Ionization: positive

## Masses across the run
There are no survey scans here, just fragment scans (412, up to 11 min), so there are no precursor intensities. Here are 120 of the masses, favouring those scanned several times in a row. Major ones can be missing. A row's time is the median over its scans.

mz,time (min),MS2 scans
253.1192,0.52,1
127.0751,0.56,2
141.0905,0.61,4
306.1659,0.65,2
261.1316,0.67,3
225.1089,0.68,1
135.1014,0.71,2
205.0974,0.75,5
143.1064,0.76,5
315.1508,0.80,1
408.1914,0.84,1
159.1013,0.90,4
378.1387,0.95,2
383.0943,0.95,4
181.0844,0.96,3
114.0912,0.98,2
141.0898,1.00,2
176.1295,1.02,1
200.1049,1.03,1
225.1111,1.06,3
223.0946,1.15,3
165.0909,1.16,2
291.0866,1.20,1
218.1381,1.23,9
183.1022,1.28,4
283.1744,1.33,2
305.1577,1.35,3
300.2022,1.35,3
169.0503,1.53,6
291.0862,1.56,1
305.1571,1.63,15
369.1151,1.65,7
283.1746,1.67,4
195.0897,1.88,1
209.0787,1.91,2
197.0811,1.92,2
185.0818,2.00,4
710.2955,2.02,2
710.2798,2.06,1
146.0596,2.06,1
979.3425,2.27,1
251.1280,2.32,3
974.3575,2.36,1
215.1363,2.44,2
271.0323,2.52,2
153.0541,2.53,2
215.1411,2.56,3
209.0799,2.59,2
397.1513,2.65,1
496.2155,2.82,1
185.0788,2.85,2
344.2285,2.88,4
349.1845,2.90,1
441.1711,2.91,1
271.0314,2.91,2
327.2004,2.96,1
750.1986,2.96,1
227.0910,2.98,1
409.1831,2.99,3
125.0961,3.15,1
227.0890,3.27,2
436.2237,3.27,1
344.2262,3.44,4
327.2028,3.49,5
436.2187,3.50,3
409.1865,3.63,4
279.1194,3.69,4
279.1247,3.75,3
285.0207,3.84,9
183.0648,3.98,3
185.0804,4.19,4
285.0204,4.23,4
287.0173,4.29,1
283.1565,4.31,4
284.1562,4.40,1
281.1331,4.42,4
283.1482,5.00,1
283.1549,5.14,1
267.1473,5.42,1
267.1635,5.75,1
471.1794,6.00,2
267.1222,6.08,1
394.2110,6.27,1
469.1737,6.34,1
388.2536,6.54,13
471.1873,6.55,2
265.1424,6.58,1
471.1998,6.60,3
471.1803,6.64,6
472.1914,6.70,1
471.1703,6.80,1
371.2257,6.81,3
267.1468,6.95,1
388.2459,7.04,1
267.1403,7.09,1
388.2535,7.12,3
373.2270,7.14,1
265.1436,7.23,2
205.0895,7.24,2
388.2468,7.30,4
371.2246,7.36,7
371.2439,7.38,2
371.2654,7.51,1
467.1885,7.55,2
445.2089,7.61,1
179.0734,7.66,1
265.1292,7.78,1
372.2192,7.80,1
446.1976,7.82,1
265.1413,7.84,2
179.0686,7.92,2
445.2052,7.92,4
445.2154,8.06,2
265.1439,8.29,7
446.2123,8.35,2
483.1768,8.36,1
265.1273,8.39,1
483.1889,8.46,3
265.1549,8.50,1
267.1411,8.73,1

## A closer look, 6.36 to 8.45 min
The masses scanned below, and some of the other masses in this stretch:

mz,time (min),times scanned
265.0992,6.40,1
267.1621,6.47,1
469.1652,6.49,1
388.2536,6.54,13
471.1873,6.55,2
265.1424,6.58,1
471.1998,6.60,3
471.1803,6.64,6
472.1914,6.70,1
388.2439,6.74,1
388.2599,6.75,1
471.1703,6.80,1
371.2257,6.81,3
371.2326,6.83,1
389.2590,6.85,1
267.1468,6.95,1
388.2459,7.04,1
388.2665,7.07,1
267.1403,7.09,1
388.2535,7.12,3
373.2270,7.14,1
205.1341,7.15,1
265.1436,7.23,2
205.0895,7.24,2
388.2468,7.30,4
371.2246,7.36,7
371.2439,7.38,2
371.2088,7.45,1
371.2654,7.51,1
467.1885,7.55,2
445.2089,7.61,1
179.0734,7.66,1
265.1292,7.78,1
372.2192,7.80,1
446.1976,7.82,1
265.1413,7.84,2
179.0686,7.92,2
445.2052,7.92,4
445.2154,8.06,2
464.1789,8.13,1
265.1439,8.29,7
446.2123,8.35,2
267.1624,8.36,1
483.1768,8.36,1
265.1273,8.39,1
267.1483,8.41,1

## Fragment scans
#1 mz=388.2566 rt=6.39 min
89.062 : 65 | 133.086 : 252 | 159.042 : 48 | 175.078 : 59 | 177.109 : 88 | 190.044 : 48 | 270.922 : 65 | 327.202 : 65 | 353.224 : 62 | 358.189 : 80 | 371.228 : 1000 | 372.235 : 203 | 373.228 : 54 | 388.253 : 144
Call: Fragments with one fitting formula: 133.086 C6H13O3+. Possible markers: 133.086 (polyethylene glycol unit).

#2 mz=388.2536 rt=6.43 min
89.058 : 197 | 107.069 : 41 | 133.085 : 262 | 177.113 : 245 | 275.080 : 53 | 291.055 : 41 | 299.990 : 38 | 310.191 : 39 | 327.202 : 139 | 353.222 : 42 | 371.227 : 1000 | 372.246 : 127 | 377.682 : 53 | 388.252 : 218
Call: Mass differences fit NH3 to 371.227.

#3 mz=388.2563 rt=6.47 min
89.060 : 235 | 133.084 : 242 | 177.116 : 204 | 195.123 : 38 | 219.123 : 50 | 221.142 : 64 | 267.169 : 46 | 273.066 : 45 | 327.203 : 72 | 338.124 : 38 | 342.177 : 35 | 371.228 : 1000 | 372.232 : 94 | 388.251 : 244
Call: Mass differences fit NH3 to 371.228. Fragments with one fitting formula: 89.060 C4H9O2+. Possible markers: 89.060 (polyethylene glycol unit). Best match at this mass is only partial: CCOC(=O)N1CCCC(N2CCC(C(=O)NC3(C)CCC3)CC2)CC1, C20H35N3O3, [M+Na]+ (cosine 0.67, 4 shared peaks).

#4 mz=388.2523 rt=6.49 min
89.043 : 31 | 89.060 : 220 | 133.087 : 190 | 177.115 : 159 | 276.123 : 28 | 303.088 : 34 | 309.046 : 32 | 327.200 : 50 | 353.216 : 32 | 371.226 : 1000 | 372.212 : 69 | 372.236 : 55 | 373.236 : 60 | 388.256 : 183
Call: Mass differences fit NH3 to 371.226. Fragments with one fitting formula: 89.060 C4H9O2+. Possible markers: 89.060 (polyethylene glycol unit). Ranked ion formulas (unconfirmed): C20H38NO4S+ 0.27.

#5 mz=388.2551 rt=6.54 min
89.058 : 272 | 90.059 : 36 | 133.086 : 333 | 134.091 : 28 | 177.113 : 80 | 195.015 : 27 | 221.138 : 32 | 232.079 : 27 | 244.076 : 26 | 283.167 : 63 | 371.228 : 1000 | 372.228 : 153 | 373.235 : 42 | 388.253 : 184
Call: Mass differences fit NH3 to 371.228. Fragments with one fitting formula: 133.086 C6H13O3+. Possible markers: 133.086 (polyethylene glycol unit). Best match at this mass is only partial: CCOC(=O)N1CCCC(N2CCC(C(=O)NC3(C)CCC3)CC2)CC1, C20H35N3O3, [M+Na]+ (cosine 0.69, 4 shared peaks).

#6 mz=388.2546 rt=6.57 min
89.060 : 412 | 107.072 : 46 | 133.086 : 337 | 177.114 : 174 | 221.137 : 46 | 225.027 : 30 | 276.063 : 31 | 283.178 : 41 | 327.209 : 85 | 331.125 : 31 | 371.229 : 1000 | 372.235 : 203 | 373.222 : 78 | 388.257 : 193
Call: Fragments with one fitting formula: 133.086 C6H13O3+, 89.060 C4H9O2+. Possible markers: 133.086 (polyethylene glycol unit), 89.060 (polyethylene glycol unit).

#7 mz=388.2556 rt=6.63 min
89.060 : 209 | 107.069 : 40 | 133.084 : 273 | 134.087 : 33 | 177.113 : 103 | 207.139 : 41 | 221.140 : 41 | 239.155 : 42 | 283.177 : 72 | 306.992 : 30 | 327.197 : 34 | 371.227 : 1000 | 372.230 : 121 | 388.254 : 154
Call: Fragments with one fitting formula: 89.060 C4H9O2+. Possible markers: 89.060 (polyethylene glycol unit).

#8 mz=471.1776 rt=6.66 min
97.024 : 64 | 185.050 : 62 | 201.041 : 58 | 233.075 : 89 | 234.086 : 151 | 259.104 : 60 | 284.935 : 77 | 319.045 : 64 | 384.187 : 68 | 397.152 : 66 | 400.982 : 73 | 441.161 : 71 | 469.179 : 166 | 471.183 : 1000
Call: No confident match or formula.

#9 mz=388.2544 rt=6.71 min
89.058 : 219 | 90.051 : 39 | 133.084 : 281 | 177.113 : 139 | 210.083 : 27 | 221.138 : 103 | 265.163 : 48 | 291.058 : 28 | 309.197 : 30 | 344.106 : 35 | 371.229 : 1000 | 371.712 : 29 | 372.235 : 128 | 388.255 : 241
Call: Best ion formula, uncertain: C16H38NO9+. This spectrum alone may not be enough to confirm it.

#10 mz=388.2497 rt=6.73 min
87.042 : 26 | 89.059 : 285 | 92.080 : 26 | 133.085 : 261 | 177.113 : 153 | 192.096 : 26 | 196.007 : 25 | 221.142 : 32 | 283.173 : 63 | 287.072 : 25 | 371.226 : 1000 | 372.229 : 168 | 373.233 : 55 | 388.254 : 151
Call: Fragments with one fitting formula: 89.059 C4H9O2+. Possible markers: 89.059 (polyethylene glycol unit). Ranked ion formulas (unconfirmed): C20H38NO4S+ 0.21.

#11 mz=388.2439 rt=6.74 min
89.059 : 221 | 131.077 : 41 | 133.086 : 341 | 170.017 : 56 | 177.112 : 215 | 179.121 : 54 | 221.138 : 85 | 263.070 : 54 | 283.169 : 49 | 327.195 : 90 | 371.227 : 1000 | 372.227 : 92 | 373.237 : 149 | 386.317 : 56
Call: Fragments with one fitting formula: 133.086 C6H13O3+, 89.059 C4H9O2+. Possible markers: 133.086 (polyethylene glycol unit), 89.059 (polyethylene glycol unit).

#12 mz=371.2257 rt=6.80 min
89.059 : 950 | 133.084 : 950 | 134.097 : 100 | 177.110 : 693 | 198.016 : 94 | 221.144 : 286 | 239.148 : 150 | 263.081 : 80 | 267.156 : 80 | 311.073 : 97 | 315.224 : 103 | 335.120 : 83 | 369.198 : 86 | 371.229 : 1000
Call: Fragments with one fitting formula: 134.097 C9H12N+, 89.059 C4H9O2+. Possible markers: 89.059 (polyethylene glycol unit).

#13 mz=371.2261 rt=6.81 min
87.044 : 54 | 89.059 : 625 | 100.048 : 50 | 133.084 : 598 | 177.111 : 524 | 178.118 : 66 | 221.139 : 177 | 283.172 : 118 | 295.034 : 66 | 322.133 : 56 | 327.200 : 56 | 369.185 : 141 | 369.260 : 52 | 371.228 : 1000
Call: Fragments with one fitting formula: 89.059 C4H9O2+, 87.044 C4H7O2+. Possible markers: 89.059 (polyethylene glycol unit).

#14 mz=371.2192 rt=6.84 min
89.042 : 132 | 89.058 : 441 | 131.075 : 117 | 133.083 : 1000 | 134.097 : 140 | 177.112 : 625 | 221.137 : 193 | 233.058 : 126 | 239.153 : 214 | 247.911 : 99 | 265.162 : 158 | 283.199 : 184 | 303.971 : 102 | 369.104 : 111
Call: Best ion formula, uncertain: C21H32NaO4+. This ion alone may not settle the call. Some main peaks are unassigned, so the spectrum may be mixed.

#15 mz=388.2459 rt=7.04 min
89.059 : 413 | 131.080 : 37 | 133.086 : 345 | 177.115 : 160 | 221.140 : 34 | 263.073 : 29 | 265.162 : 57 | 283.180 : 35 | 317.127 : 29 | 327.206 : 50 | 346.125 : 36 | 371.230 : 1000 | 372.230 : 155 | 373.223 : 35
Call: Fragments with one fitting formula: 133.086 C6H13O3+, 89.059 C4H9O2+. Possible markers: 133.086 (polyethylene glycol unit), 89.059 (polyethylene glycol unit).

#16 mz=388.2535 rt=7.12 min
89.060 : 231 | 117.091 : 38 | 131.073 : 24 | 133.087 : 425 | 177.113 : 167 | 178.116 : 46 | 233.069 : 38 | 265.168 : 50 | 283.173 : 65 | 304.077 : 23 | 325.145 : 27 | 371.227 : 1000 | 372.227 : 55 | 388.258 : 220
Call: Mass differences fit NH3 to 371.227. Fragments with one fitting formula: 89.060 C4H9O2+. Possible markers: 89.060 (polyethylene glycol unit).

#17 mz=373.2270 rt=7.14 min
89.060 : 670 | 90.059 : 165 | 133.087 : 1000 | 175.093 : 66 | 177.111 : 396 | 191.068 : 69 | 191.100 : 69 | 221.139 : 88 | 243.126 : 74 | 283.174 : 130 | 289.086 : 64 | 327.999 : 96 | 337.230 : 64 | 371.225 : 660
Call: Fragments with one fitting formula: 89.060 C4H9O2+. Possible markers: 89.060 (polyethylene glycol unit).

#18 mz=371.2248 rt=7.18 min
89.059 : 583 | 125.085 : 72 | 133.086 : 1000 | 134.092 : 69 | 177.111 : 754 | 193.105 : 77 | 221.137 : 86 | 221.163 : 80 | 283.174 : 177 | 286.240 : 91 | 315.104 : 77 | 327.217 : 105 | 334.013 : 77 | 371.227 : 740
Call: Fragments with one fitting formula: 133.086 C6H13O3+, 89.059 C4H9O2+. Possible markers: 133.086 (polyethylene glycol unit), 89.059 (polyethylene glycol unit).

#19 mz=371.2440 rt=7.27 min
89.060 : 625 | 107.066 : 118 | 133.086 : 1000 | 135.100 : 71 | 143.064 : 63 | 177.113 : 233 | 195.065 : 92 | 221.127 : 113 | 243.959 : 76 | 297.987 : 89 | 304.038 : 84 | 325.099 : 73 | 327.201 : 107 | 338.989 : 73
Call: Fragments with one fitting formula: 133.086 C6H13O3+, 89.060 C4H9O2+. Possible markers: 133.086 (polyethylene glycol unit), 89.060 (polyethylene glycol unit). Ranked ion formulas (unconfirmed): C20H35O6+ 0.11.

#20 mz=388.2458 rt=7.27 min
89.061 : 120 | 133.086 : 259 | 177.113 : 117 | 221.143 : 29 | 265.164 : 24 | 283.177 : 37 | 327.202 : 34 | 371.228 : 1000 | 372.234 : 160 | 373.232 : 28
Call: Best ion formula, uncertain: C18H34N3O6+. This spectrum alone may not be enough to confirm it. Some main peaks are unassigned, so the spectrum may be mixed.

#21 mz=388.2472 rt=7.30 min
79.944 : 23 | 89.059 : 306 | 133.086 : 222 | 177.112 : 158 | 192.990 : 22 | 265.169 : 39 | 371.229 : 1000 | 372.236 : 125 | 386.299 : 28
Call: Fragments with one fitting formula: 133.086 C6H13O3+, 89.059 C4H9O2+. Possible markers: 133.086 (polyethylene glycol unit), 89.059 (polyethylene glycol unit).

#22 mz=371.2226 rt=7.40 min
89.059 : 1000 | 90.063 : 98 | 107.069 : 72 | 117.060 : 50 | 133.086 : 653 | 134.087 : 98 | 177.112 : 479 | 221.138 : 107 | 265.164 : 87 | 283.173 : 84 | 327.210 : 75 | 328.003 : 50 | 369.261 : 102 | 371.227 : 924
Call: Fragments with one fitting formula: 133.086 C6H13O3+, 89.059 C4H9O2+. Possible markers: 133.086 (polyethylene glycol unit), 89.059 (polyethylene glycol unit).

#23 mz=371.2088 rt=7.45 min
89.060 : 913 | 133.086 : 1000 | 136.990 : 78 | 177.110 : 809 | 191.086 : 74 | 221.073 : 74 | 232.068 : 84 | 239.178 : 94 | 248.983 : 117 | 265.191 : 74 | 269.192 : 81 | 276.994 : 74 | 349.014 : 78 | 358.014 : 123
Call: Fragments with one fitting formula: 133.086 C6H13O3+, 89.060 C4H9O2+. Possible markers: 133.086 (polyethylene glycol unit), 89.060 (polyethylene glycol unit).

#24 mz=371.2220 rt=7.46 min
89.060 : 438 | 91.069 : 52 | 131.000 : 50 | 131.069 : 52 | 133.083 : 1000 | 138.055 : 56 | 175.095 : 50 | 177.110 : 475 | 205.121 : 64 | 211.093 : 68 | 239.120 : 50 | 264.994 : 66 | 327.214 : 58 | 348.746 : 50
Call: Fragments with one fitting formula: 138.055 C7H8NO2+, 89.060 C4H9O2+. Possible markers: 89.060 (polyethylene glycol unit).

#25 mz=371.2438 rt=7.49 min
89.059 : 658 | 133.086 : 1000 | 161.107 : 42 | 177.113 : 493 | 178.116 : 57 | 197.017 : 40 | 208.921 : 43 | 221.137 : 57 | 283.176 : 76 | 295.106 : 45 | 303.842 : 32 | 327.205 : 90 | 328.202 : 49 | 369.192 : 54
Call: Fragments with one fitting formula: 133.086 C6H13O3+, 89.059 C4H9O2+. Possible markers: 133.086 (polyethylene glycol unit), 89.059 (polyethylene glycol unit).

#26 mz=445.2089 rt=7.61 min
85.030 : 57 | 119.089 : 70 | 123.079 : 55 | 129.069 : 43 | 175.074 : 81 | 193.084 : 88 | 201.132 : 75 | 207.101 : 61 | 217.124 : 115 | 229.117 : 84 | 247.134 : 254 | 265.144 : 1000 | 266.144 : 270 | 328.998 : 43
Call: Best ion formula, uncertain: C21H33O10+. This spectrum alone may not be enough to confirm it. (p = 0.65).
Peak assignments:
- 265.144: C15H21O4+
- 207.101: C12H15O3+
- 129.069: C10H9+
- 123.079: C8H11O+
Ranked candidates for C21H32O10 [M+H]+:
- 25% dihydrophaseic acid 4-O-glucoside, CC(C=CC1(O)C2(C)COC1(C)CC(OC1OC(CO)C(O)C(O)C1O)C2)=CC(=O)O
- 3% CC1C2(OC3OC(CO)C(O)C(O)C3O)CC34CC(=O)OC3(CC(O)C4C)C1(C)CO2
- 72% not listed

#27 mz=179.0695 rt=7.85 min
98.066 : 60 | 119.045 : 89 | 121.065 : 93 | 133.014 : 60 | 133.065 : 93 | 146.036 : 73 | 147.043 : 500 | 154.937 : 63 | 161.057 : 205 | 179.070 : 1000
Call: [M+H]+ of C10H10O3; probably Coniferyl aldehyde, COc1cc(C=CC=O)ccc1O or a near isomer. (p = 0.74).
Peak assignments:
- 179.070: precursor
- 147.043: C9H7O2+ (loss of CH4O)
- 146.036: C9H6O2+•
- 133.065: C9H9O+ (loss of CH2O2)
- 121.065: C8H9O+ (loss of C2H2O2)
Ranked candidates for C10H10O3 [M+H]+:
- 47% Coniferyl aldehyde, COc1cc(C=CC=O)ccc1O
- 7% 3-(3-hydroxy-4-methoxyphenyl)prop-2-enal, COc1ccc(C=CC=O)cc1O
- 4% 3-(2-hydroxy-3-methoxyphenyl)prop-2-enal, COc1cccc(C=CC=O)c1O
- 42% not listed

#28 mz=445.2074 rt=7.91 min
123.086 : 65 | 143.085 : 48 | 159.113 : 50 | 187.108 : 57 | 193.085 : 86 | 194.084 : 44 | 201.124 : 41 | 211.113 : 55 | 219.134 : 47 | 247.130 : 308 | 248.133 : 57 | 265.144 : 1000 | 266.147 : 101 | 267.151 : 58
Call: Best ion formula, uncertain: C21H33O10+. This spectrum alone may not be enough to confirm it. (p = 0.56).
Peak assignments:
- 265.144: C15H21O4+
- 193.085: C11H13O3+
- 143.085: C11H11+
Ranked candidates for C21H32O10 [M+H]+:
- 25% dihydrophaseic acid 4-O-glucoside, CC(C=CC1(O)C2(C)COC1(C)CC(OC1OC(CO)C(O)C(O)C1O)C2)=CC(=O)O
- 3% CC1C2(OC3OC(CO)C(O)C(O)C3O)CC34CC(=O)OC3(CC(O)C4C)C1(C)CO2
- 72% not listed

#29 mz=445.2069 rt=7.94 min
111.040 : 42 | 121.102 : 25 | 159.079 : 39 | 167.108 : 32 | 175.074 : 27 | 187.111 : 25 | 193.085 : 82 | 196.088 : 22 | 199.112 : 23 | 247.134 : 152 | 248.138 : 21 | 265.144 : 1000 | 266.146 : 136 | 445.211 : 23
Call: Mass differences fit C6H12O6 to 265.144. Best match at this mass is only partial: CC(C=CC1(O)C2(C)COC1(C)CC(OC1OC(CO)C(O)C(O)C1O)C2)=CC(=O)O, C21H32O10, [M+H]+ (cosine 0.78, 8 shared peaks).

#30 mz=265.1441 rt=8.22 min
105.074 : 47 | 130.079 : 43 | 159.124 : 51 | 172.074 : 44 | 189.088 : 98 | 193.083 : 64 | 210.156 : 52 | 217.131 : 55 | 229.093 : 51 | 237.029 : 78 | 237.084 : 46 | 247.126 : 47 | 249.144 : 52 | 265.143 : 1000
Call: No confident match or formula.

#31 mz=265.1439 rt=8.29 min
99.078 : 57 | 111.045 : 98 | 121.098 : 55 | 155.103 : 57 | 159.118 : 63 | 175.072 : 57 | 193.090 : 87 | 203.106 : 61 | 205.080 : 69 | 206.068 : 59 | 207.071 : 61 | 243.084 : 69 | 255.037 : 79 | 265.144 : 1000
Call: Best ion formula, uncertain: C15H21O4+.

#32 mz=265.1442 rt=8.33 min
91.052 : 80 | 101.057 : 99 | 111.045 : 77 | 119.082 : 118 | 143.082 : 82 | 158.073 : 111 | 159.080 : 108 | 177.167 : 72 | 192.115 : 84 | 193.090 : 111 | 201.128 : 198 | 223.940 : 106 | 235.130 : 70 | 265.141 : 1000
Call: Mass differences fit CH2O2 + H2O to 201.128. Fragments with one fitting formula: 119.082 C4H11N2O2+.

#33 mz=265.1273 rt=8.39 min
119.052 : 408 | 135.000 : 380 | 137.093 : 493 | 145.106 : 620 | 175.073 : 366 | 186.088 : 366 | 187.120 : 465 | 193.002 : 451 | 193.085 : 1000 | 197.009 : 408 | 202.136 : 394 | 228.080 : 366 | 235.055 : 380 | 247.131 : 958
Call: Not annotated.

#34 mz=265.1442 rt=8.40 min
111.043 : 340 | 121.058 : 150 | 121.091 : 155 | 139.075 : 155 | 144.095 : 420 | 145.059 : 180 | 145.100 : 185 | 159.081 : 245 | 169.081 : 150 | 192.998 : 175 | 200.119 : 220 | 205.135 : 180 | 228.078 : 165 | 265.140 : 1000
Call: Fragments with one fitting formula: 139.075 C8H11O2+.

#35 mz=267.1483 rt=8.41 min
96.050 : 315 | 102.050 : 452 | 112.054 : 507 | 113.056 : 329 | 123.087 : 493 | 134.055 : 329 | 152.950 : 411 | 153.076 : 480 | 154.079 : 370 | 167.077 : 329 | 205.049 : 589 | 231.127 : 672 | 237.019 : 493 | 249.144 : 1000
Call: Mass differences fit 2 H2O to 231.127.

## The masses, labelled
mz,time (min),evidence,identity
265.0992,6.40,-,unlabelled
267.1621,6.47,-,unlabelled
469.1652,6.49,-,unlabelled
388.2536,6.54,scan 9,tentatively C16H38NO9+
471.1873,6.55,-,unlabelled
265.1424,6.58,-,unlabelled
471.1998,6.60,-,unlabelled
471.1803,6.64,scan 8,unlabelled
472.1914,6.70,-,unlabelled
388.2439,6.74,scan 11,unlabelled
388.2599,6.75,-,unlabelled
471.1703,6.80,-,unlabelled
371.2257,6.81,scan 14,tentatively C21H32NaO4+ (the spectrum may be mixed)
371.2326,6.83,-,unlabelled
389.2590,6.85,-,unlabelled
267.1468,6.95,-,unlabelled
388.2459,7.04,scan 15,unlabelled
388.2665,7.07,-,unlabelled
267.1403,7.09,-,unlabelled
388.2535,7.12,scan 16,unlabelled
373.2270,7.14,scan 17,unlabelled
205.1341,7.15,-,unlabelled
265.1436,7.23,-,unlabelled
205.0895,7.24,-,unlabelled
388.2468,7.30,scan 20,tentatively C18H34N3O6+ (the spectrum may be mixed)
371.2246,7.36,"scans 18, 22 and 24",unlabelled
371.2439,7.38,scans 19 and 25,unlabelled
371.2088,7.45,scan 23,unlabelled
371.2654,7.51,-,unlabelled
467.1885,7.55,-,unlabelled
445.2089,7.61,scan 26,tentatively C21H33O10+
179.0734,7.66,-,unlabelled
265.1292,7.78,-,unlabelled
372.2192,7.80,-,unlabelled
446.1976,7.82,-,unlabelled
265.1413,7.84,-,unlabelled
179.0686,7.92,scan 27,"likely Coniferyl aldehyde or an isomer, C10H10O3 [M+H]+"
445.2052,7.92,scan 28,tentatively C21H33O10+
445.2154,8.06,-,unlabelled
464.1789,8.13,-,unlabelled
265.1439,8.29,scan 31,tentatively C15H21O4+
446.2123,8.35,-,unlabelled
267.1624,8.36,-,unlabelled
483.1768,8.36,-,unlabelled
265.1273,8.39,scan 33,unlabelled
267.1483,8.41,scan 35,unlabelled